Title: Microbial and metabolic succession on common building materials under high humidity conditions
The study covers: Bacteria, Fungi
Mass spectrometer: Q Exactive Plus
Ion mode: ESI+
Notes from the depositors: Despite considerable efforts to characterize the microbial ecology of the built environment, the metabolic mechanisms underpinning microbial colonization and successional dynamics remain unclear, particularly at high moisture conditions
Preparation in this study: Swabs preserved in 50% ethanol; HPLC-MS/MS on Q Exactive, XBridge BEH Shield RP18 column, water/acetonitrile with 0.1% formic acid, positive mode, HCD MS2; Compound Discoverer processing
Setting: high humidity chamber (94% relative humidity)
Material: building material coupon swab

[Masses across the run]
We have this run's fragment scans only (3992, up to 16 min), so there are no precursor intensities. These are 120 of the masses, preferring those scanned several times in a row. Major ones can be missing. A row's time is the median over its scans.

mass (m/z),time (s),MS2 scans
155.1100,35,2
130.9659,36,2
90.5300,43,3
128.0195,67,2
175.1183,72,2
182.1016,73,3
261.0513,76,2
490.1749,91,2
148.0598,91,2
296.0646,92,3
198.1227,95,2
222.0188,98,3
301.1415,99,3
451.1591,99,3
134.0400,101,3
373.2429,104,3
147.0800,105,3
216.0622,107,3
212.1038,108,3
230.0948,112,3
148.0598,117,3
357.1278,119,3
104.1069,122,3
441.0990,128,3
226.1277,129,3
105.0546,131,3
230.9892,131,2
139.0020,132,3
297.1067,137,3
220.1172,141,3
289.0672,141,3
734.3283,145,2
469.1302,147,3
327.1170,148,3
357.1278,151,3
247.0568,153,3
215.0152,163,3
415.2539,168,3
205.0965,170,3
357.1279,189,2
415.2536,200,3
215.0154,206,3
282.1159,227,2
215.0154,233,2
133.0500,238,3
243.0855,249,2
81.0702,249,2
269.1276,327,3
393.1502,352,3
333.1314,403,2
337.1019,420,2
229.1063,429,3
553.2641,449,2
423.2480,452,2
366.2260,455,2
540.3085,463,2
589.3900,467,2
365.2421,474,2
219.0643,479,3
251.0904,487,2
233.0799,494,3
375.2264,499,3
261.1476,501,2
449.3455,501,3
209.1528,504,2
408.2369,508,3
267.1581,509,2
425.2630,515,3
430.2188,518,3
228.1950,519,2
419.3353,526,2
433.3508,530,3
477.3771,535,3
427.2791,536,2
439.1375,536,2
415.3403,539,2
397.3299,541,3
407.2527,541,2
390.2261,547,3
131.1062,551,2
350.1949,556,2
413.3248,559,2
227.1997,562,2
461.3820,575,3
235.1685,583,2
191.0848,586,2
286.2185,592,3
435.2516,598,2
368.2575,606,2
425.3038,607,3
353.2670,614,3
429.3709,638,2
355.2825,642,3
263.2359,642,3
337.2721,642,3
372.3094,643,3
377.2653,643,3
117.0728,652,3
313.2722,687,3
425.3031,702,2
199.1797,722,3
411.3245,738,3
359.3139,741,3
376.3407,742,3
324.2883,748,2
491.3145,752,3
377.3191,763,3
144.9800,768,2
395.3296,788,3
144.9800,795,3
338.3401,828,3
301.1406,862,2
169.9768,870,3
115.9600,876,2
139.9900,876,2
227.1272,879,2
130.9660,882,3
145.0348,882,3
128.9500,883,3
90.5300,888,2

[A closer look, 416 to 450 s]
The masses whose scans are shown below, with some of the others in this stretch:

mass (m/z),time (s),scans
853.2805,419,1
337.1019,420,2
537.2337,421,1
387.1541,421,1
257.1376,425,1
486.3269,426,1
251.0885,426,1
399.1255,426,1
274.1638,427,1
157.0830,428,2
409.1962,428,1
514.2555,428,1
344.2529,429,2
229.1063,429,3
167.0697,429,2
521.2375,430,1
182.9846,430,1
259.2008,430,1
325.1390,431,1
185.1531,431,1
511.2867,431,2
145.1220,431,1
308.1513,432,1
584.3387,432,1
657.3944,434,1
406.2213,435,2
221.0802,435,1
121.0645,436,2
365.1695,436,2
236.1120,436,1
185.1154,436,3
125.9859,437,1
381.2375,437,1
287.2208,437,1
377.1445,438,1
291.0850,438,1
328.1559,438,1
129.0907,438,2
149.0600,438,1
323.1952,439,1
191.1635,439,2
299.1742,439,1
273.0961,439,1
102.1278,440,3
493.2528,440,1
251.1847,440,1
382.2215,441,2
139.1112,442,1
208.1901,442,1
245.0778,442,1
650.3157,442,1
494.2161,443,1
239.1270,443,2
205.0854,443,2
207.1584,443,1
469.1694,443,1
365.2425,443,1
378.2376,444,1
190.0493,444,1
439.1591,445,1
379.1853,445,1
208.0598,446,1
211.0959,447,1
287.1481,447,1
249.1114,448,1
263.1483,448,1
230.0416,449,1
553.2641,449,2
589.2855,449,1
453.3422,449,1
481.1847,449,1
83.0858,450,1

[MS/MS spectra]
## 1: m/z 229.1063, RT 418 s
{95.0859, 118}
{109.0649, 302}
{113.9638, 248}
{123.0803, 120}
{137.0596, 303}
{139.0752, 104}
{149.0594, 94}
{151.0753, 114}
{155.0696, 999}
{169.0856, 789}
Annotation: Likely formula C11H16O5 ([M+H]+, ion C11H17O5+).
Peak assignments:
95.0859 C7H11+ loss of C4H6O5
109.0649 C7H9O+ loss of C4H8O4
123.0803 C8H11O+ loss of C3H6O4
137.0596 C8H9O2+ loss of C3H8O3
139.0752 C8H11O2+ loss of C3H6O3
149.0594 C9H9O2+
151.0753 C9H11O2+ loss of C2H6O3
155.0696 C8H11O3+ loss of C3H6O2
169.0856 C9H13O3+ loss of C2H4O2

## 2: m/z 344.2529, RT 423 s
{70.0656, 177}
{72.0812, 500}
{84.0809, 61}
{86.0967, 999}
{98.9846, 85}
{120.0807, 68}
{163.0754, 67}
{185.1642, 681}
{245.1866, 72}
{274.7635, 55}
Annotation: Likely formula C17H33N3O4 ([M+H]+, ion C17H34N3O4+). Likely class: Polypeptides.
Peak assignments:
70.0656 C4H8N+
72.0812 C4H10N+
84.0809 C5H10N+
86.0967 C5H12N+
120.0807 C8H10N+
163.0754 C10H11O2+
185.1642 C10H21N2O+ loss of C7H13NO3
245.1866 C12H25N2O3+ loss of C5H9NO

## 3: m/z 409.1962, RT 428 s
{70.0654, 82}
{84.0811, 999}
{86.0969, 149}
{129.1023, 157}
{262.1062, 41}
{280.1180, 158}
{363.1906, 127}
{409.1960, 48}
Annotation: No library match. Tentative formulas, best first: C20H29N2O7+, score 0.65; C21H33N2O2S2+, score 0.20. Top candidate: [M+H]+ of C20H28N2O7. If C20H29N2O7+: assigned ions: 363.1906 C19H27N2O5+, 280.1180 C14H18NO5+, 262.1062 C14H16NO4+, 129.1023 C6H13N2O+, 86.0969 C5H12N+, 84.0811 C5H10N+, 70.0654 C4H8N+.

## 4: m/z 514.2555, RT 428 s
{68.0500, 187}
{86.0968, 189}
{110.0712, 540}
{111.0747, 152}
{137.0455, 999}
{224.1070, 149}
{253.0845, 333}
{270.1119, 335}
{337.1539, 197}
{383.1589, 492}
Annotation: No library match. Formula: undetermined. By mass alone: 137.0455 C5H5N4O+, 110.0712 C5H8N3+, 86.0968 C5H12N+, 68.0500 C4H6N+.

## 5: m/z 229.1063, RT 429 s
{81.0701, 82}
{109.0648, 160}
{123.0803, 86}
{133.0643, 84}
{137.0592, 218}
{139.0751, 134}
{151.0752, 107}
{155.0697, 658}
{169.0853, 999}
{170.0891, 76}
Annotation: Likely formula C11H16O5 ([M+H]+, ion C11H17O5+).
Peak assignments:
81.0701 C6H9+ loss of C5H8O5
109.0648 C7H9O+ loss of C4H8O4
123.0803 C8H11O+ loss of C3H6O4
133.0643 C9H9O+
137.0592 C8H9O2+ loss of C3H8O3
139.0751 C8H11O2+ loss of C3H6O3
151.0752 C9H11O2+ loss of C2H6O3
155.0697 C8H11O3+ loss of C3H6O2
169.0853 C9H13O3+ loss of C2H4O2

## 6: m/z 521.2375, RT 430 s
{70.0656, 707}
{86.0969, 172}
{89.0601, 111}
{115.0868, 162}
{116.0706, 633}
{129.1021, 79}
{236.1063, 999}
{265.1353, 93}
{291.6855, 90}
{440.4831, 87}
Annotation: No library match. Formula: undetermined. By mass alone: 129.1021 C6H13N2O+, 116.0706 C5H10NO2+, 115.0868 C5H11N2O+, 89.0601 C4H9O2+, 86.0969 C5H12N+, 70.0656 C4H8N+.

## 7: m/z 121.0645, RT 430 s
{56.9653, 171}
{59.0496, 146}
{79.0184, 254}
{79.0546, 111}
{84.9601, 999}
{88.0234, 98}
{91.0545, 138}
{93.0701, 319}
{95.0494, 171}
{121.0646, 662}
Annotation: Ion formula C8H9O+; adduct and structure open.

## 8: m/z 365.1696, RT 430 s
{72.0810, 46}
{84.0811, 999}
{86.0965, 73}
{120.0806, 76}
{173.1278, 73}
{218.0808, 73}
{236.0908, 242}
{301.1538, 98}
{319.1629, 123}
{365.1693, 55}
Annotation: Ion formula C18H25N2O6+; adduct and structure open. Likely class: Carboxylic acids and derivatives.
Peak assignments:
72.0810 C4H10N+
84.0811 C5H10N+
86.0965 C5H12N+
120.0806 C8H10N+
173.1278 C8H17N2O2+ loss of C10H8O4
218.0808 C12H12NO3+ loss of C6H13NO3
236.0908 C12H14NO4+ loss of C6H11NO2
301.1538 C17H21N2O3+ loss of CH2O2 + H2O
365.1693 C18H25N2O6+ (precursor)

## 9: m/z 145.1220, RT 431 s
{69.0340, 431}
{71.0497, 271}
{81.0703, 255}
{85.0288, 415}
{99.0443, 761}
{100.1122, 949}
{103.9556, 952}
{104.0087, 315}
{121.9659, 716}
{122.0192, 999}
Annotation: Likely formula C8H16O2 ([M+H]+, ion C8H17O2+). Some main peaks are unassigned, so the spectrum may be mixed.

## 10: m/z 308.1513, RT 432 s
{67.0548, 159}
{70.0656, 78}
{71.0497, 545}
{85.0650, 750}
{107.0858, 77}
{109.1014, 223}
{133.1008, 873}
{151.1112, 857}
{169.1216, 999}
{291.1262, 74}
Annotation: Ion formula C13H26NO5S+; adduct and structure open. Likely class: Carboxylic acids and derivatives.
Peak assignments:
67.0548 C5H7+
70.0656 C4H8N+
71.0497 C4H7O+
85.0650 C5H9O+
107.0858 C8H11+
109.1014 C8H13+ loss of C5H13NO5S
133.1008 C10H13+
151.1112 C10H15O+
169.1216 C10H17O2+ loss of C3H9NO3S
291.1262 C13H23O5S+ loss of NH3

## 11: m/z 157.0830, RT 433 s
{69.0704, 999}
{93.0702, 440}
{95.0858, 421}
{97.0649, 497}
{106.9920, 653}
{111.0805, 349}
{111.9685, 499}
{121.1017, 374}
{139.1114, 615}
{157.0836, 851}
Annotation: Best ion formula, uncertain: C6H14NaO3+. A better scan would help confirm this. Some main peaks are unassigned, so the spectrum may be mixed.

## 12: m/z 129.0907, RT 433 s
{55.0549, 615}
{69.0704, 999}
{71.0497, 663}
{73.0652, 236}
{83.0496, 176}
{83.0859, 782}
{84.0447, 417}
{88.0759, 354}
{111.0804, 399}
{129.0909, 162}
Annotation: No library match. Formula: undetermined. Mass differences fit H2O to 111.0804, CH2O2 to 83.0859, C2H6O to 83.0496, C2H4O2 to 69.0704. By mass alone: 111.0804 C7H11O+, 88.0759 C4H10NO+, 84.0447 C4H6NO+, 83.0859 C6H11+, 83.0496 C5H7O+, 73.0652 C4H9O+, 71.0497 C4H7O+, 69.0704 C5H9+.

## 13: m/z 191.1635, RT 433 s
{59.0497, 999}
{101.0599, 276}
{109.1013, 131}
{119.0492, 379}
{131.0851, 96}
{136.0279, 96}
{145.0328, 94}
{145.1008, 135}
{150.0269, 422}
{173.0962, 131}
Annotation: Best ion formula, uncertain: C10H23O3+.
Structure candidates for C10H22O3 [M+H]+, most likely first:
0.26 1-(1-butoxypropan-2-yloxy)propan-2-ol, CCCCOCC(C)OCC(C)O
0.74 something else
Peak assignments:
59.0497 C3H7O+ loss of C7H16O2
101.0599 C5H9O2+
109.1013 C8H13+

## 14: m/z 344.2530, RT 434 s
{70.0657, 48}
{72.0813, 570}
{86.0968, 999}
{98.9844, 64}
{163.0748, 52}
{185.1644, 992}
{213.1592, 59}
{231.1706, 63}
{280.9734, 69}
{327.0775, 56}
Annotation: Likely formula C17H33N3O4 ([M+H]+, ion C17H34N3O4+). Likely class: Polypeptides.
Structure candidates for C17H33N3O4 [M+H]+, most likely first:
0.06 Val-Ile-Ile, CCC(C)C(NC(=O)C(NC(=O)C(N)C(C)C)C(C)CC)C(=O)O
0.04 Val-Ile-Leu, CCC(C)C(NC(=O)C(N)C(C)C)C(=O)NC(CC(C)C)C(=O)O
0.03 Val-Leu-Ile, CCC(C)C(NC(=O)C(CC(C)C)NC(=O)C(N)C(C)C)C(=O)O
0.87 something else
Peak assignments:
70.0657 C4H8N+
72.0813 C4H10N+
86.0968 C5H12N+
163.0748 C10H11O2+
185.1644 C10H21N2O+ loss of C7H13NO3
213.1592 C11H21N2O2+ loss of C6H13NO2
231.1706 C11H23N2O3+ loss of C6H11NO

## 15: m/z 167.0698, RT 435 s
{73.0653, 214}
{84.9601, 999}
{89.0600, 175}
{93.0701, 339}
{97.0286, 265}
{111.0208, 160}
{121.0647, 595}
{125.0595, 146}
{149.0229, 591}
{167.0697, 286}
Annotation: Likely formula C9H10O3 ([M+H]+, ion C9H11O3+).

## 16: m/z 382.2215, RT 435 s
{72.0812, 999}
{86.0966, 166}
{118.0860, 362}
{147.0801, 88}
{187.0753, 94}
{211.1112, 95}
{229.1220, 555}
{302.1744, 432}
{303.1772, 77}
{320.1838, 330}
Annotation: Ion formula C20H32NO6+; adduct and structure open.
Peak assignments:
72.0812 C4H10N+
86.0966 C5H12N+
118.0860 C5H12NO2+
147.0801 C10H11O+
187.0753 C12H11O2+
302.1744 C18H24NO3+

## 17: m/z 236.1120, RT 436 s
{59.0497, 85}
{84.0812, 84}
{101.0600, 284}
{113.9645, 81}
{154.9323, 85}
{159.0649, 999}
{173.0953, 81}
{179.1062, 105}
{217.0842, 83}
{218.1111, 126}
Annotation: Ion formula C9H18NO6+; adduct and structure open.
Structure candidates for C9H14O6 [M+NH4]+, most likely first:
0.39 triacetin, CC(=O)OCC(COC(C)=O)OC(C)=O
0.61 something else
Peak assignments:
59.0497 C3H7O+ loss of C6H11NO5
101.0600 C5H9O2+ loss of C4H9NO4
159.0649 C7H11O4+ loss of C2H7NO2

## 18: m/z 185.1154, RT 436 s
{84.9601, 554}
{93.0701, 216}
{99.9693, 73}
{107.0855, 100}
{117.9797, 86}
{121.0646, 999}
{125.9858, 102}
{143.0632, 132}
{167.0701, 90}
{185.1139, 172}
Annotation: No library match. Formula: undetermined. By mass alone: 107.0855 C8H11+.

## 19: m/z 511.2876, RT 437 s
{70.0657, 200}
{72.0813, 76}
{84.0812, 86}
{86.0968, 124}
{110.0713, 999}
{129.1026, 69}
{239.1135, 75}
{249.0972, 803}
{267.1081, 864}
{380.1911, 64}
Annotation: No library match. Formula: undetermined. By mass alone: 129.1026 C6H13N2O+, 110.0713 C5H8N3+, 86.0968 C5H12N+, 84.0812 C5H10N+, 72.0813 C4H10N+, 70.0657 C4H8N+.

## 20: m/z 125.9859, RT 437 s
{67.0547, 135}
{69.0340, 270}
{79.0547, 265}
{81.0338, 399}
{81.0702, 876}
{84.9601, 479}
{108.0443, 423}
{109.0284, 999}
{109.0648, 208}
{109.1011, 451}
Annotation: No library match. Formula: undetermined.

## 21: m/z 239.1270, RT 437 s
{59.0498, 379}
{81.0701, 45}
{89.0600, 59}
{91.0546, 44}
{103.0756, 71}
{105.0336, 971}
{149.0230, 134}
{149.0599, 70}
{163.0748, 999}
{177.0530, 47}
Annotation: Likely formula C13H18O4 ([M+H]+, ion C13H19O4+).
Structure candidates for C13H18O4 [M+H]+, most likely first:
0.14 2-[2-(2-methoxyethoxy)ethoxy]-1-phenylethanone, COCCOCCOCC(=O)c1ccccc1
0.09 1-(2-hydroxypropoxy)propan-2-yl benzoate, CC(O)COCC(C)OC(=O)c1ccccc1
0.77 something else
Peak assignments:
59.0498 C3H7O+ loss of C10H12O3
81.0701 C6H9+ loss of C7H10O4
89.0600 C4H9O2+ loss of C9H10O2
91.0546 C7H7+ loss of C6H12O4
103.0756 C5H11O2+ loss of C8H8O2
105.0336 C7H5O+ loss of C6H14O3
149.0599 C9H9O2+ loss of C4H10O2
163.0748 C10H11O2+ loss of C3H8O2

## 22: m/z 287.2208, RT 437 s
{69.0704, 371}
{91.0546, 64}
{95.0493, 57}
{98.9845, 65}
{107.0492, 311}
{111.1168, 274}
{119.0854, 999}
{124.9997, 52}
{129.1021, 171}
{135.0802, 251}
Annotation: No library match. Tentative formulas, best first: C16H31O4+, score 0.87. Top candidate: [M+H]+ of C16H30O4. If C16H31O4+: fragments: 135.0802 C9H11O+, 119.0854 C9H11+, 111.1168 C8H15+, 107.0492 C7H7O+, 95.0493 C6H7O+, 91.0546 C7H7+, 69.0704 C5H9+.

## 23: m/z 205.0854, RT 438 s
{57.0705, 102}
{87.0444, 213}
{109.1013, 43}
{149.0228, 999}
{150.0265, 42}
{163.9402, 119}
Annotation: Ion formula C12H13O3+; adduct and structure open.
Peak assignments:
57.0705 C4H9+ loss of C8H4O3
87.0444 C4H7O2+ loss of C8H6O
149.0228 C8H5O3+ loss of C4H8

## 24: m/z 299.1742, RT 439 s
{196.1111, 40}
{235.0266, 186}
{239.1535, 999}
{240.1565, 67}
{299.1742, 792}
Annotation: Ion formula C18H23N2O2+; adduct and structure open.
Peak assignments:
196.1111 C14H14N+ loss of C4H9NO2
239.1535 C16H19N2+ loss of C2H4O2
299.1742 C18H23N2O2+ (precursor)

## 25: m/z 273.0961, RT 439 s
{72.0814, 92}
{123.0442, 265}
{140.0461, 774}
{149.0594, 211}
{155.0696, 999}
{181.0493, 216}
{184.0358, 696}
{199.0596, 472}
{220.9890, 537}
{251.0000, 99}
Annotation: Likely formula C12H16O7 ([M+H]+, ion C12H17O7+). Likely class: Benzene and substituted derivatives.
Structure candidates for C12H16O7 [M+H]+, most likely first:
0.13 COc1cc(C(=O)O)cc(OC)c1OCC(O)CO (in silico)
0.10 2,3-dihydroxypropyl 4-hydroxy-3,5-dimethoxybenzoate, COc1cc(C(=O)OCC(O)CO)cc(OC)c1O
0.10 COc1cc(C(=O)OC(CO)CO)cc(OC)c1O
0.03 COc1cc(C(=O)O)cc(OC)c1OC(CO)CO (in silico)
0.64 something else
Peak assignments:
123.0442 C7H7O2+ loss of C5H10O5
140.0461 C7H8O3+•
149.0594 C9H9O2+ loss of C3H8O5
155.0696 C8H11O3+ loss of C4H6O4
181.0493 C9H9O4+ loss of C3H8O3
184.0358 C8H8O5+•
199.0596 C9H11O5+ loss of C3H6O2

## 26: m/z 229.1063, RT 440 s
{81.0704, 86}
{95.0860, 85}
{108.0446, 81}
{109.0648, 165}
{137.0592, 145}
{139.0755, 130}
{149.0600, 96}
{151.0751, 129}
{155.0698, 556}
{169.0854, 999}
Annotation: Likely formula C11H16O5 ([M+H]+, ion C11H17O5+).
Peak assignments:
81.0704 C6H9+ loss of C5H8O5
95.0860 C7H11+ loss of C4H6O5
109.0648 C7H9O+ loss of C4H8O4
137.0592 C8H9O2+ loss of C3H8O3
139.0755 C8H11O2+ loss of C3H6O3
149.0600 C9H9O2+
151.0751 C9H11O2+ loss of C2H6O3
155.0698 C8H11O3+ loss of C3H6O2
169.0854 C9H13O3+ loss of C2H4O2

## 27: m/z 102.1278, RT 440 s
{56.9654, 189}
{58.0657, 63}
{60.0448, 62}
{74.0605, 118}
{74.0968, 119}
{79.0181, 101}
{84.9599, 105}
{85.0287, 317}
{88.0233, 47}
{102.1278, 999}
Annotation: Best ion formula, uncertain: C6H16N+.

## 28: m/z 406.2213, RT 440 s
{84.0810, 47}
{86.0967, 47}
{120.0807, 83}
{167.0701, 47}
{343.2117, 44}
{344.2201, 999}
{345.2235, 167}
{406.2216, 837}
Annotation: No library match. Tentative formulas, best first: C22H32NO6+, score 0.66. By mass alone: 120.0807 C8H10N+.

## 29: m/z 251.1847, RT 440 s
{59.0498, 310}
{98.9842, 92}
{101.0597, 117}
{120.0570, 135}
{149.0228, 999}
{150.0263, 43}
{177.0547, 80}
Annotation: Best ion formula, uncertain: C12H27O5+. A better scan would help confirm this. Some main peaks are unassigned, so the spectrum may be mixed.

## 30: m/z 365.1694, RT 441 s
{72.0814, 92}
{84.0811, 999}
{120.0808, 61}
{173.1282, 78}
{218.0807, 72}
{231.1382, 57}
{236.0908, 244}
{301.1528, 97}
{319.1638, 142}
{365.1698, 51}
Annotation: Ion formula C18H25N2O6+; adduct and structure open.
Peak assignments:
72.0814 C4H10N+
84.0811 C5H10N+
120.0808 C8H10N+
173.1282 C8H17N2O2+ loss of C10H8O4
218.0807 C12H12NO3+ loss of C6H13NO3
231.1382 C15H19O2+ loss of C3H6N2O4
236.0908 C12H14NO4+ loss of C6H11NO2
319.1638 C17H23N2O4+ loss of CH2O2
365.1698 C18H25N2O6+ (precursor)

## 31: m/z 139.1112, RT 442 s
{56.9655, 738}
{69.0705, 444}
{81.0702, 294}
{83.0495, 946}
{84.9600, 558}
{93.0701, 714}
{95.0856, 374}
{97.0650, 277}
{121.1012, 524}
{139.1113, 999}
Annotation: Ion formula C9H15O+; adduct and structure open.
Structure candidates for C9H14O [M+H]+, most likely first:
0.14 Trans,cis-2,6-Nonadienal, CCC=CCCC=CC=O
0.05 7-methyloct-6-en-1-yn-3-ol, C#CC(O)CCC=C(C)C
0.05 CC(C)C1C=CC(=O)CC1
0.76 something else
Peak assignments:
69.0705 C5H9+ loss of C4H6O
81.0702 C6H9+ loss of C3H6O
83.0495 C5H7O+ loss of C4H8
93.0701 C7H9+ loss of C2H6O
95.0856 C7H11+ loss of C2H4O
97.0650 C6H9O+ loss of C3H6
121.1012 C9H13+ loss of H2O
139.1113 C9H15O+ (precursor)

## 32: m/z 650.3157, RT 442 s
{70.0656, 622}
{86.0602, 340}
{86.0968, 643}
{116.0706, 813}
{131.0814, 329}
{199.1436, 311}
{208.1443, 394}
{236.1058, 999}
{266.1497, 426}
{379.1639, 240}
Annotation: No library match. Formula: undetermined. By mass alone: 131.0814 C5H11N2O2+, 116.0706 C5H10NO2+, 86.0968 C5H12N+, 86.0602 C4H8NO+, 70.0656 C4H8N+.

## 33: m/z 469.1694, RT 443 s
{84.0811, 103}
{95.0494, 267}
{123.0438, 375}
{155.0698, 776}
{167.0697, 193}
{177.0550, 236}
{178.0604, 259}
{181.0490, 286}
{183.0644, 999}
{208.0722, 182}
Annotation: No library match. Tentative formulas, best first: C23H25N4O7+, score 0.13. By mass alone: 123.0438 C7H7O2+, 95.0494 C6H7O+, 84.0811 C5H10N+.

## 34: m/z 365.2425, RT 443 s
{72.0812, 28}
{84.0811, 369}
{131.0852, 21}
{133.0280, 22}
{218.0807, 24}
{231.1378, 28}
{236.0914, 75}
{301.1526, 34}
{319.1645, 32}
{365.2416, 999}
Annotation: Best ion formula, uncertain: C20H33N2O4+.
Peak assignments:
72.0812 C4H10N+
84.0811 C5H10N+
131.0852 C10H11+
133.0280 C8H5O2+
231.1378 C15H19O2+ loss of C5H14N2O2
236.0914 C12H14NO4+ loss of C8H19N
365.2416 C20H33N2O4+ (precursor)

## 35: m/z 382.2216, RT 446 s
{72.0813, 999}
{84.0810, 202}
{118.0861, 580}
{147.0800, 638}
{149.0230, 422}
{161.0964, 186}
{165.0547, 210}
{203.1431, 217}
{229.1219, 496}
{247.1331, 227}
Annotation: Likely formula C20H31NO6 ([M+H]+, ion C20H32NO6+).
Peak assignments:
72.0813 C4H10N+
84.0810 C5H10N+
118.0861 C5H12NO2+
147.0800 C10H11O+
149.0230 C8H5O3+
161.0964 C11H13O+
165.0547 C9H9O3+
203.1431 C14H19O+ loss of C6H13NO5
247.1331 C15H19O3+ loss of C5H13NO3

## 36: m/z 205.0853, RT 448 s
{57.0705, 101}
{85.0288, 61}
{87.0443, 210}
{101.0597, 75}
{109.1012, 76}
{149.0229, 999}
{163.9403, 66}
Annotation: Ion formula C12H13O3+; adduct and structure open.
Peak assignments:
57.0705 C4H9+ loss of C8H4O3
85.0288 C4H5O2+ loss of C8H8O
87.0443 C4H7O2+ loss of C8H6O
101.0597 C5H9O2+ loss of C7H4O
149.0229 C8H5O3+ loss of C4H8

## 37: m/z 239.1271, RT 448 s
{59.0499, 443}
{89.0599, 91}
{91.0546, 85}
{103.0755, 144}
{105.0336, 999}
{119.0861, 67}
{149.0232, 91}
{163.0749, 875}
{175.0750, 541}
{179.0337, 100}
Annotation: Likely formula C13H18O4 ([M+H]+, ion C13H19O4+).
Structure candidates for C13H18O4 [M+H]+, most likely first:
0.14 2-[2-(2-methoxyethoxy)ethoxy]-1-phenylethanone, COCCOCCOCC(=O)c1ccccc1
0.09 1-(2-hydroxypropoxy)propan-2-yl benzoate, CC(O)COCC(C)OC(=O)c1ccccc1
0.77 something else
Peak assignments:
59.0499 C3H7O+ loss of C10H12O3
89.0599 C4H9O2+ loss of C9H10O2
91.0546 C7H7+ loss of C6H12O4
103.0755 C5H11O2+ loss of C8H8O2
105.0336 C7H5O+ loss of C6H14O3
119.0861 C9H11+ loss of C4H8O4
163.0749 C10H11O2+ loss of C3H8O2
175.0750 C11H11O2+

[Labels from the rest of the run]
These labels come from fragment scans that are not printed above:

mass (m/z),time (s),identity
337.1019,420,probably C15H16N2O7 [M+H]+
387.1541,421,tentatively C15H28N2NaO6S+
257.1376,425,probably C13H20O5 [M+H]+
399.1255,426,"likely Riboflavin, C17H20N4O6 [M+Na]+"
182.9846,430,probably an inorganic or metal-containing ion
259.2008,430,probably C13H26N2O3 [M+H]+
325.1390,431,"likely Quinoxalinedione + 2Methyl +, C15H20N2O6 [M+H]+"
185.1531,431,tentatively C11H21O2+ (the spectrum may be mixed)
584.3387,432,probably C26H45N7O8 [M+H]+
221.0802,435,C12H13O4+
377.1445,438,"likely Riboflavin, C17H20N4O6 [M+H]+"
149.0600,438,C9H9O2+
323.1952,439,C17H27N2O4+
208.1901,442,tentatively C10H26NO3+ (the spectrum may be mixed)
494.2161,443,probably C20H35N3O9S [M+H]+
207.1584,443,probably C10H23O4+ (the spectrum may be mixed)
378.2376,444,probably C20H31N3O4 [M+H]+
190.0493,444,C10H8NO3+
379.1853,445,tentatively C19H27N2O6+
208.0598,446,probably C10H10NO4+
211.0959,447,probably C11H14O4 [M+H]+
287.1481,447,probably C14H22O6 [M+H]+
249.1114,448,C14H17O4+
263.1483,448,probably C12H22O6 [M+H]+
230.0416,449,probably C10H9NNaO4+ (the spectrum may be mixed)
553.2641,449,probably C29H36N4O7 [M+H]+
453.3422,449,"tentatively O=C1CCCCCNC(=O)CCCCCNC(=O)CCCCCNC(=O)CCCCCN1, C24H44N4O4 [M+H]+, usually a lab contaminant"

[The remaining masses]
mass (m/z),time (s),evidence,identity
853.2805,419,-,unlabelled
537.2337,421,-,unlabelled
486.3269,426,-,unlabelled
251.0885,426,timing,probably [M+Na]+ of the molecule that gives 229.1063 (C11H16O5)
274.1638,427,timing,probably [M+NH4]+ of the molecule that gives 257.1376 (C13H20O5)
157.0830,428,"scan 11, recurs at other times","tentatively C6H14NaO3+ (the spectrum may be mixed) (perhaps background, or a peak's tail)"
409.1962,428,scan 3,unlabelled
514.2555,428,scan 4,unlabelled
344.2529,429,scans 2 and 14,probably C17H33N3O4 [M+H]+
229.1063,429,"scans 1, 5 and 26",probably C11H16O5 [M+H]+
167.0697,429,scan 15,probably C9H10O3 [M+H]+
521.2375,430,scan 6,unlabelled
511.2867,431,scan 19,unlabelled
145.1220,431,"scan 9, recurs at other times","probably C8H16O2 [M+H]+ (the spectrum may be mixed) (perhaps background, or a peak's tail)"
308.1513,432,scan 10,C13H26NO5S+
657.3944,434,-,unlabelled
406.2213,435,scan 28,unlabelled
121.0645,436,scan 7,probably C8H9O+
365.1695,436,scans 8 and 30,C18H25N2O6+
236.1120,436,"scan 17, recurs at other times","C9H18NO6+ (perhaps background, or a peak's tail)"
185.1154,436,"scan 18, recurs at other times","unlabelled (perhaps background, or a peak's tail)"
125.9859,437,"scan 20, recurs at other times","unlabelled (perhaps background, or a peak's tail)"
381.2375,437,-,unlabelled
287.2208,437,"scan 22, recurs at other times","unlabelled (perhaps background, or a peak's tail)"
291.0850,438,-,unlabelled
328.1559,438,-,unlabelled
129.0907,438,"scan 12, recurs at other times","unlabelled (perhaps background, or a peak's tail)"
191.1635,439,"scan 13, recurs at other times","tentatively C10H23O3+ (perhaps background, or a peak's tail)"
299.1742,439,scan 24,C18H23N2O2+
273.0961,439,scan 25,probably C12H16O7 [M+H]+
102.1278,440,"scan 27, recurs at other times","tentatively C6H16N+ (perhaps background, or a peak's tail)"
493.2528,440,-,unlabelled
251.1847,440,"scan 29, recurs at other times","tentatively C12H27O5+ (the spectrum may be mixed) (perhaps background, or a peak's tail)"
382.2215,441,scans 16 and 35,probably C20H31NO6 [M+H]+
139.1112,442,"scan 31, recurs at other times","C9H15O+ (perhaps background, or a peak's tail)"
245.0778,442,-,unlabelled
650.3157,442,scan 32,unlabelled
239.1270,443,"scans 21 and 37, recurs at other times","probably C13H18O4 [M+H]+ (perhaps background, or a peak's tail)"
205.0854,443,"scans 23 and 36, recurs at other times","C12H13O3+ (perhaps background, or a peak's tail)"
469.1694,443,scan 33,unlabelled
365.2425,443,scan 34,tentatively C20H33N2O4+
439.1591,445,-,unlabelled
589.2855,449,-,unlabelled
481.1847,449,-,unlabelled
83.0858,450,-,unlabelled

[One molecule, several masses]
- At 425 s, 2 masses probably come from one molecule, C13H20O5: 257.1376 [M+H]+ and 274.1638 [M+NH4]+.
- At 429 s, 2 masses probably come from one molecule, C11H16O5: 229.1063 [M+H]+ and 251.0885 [M+Na]+.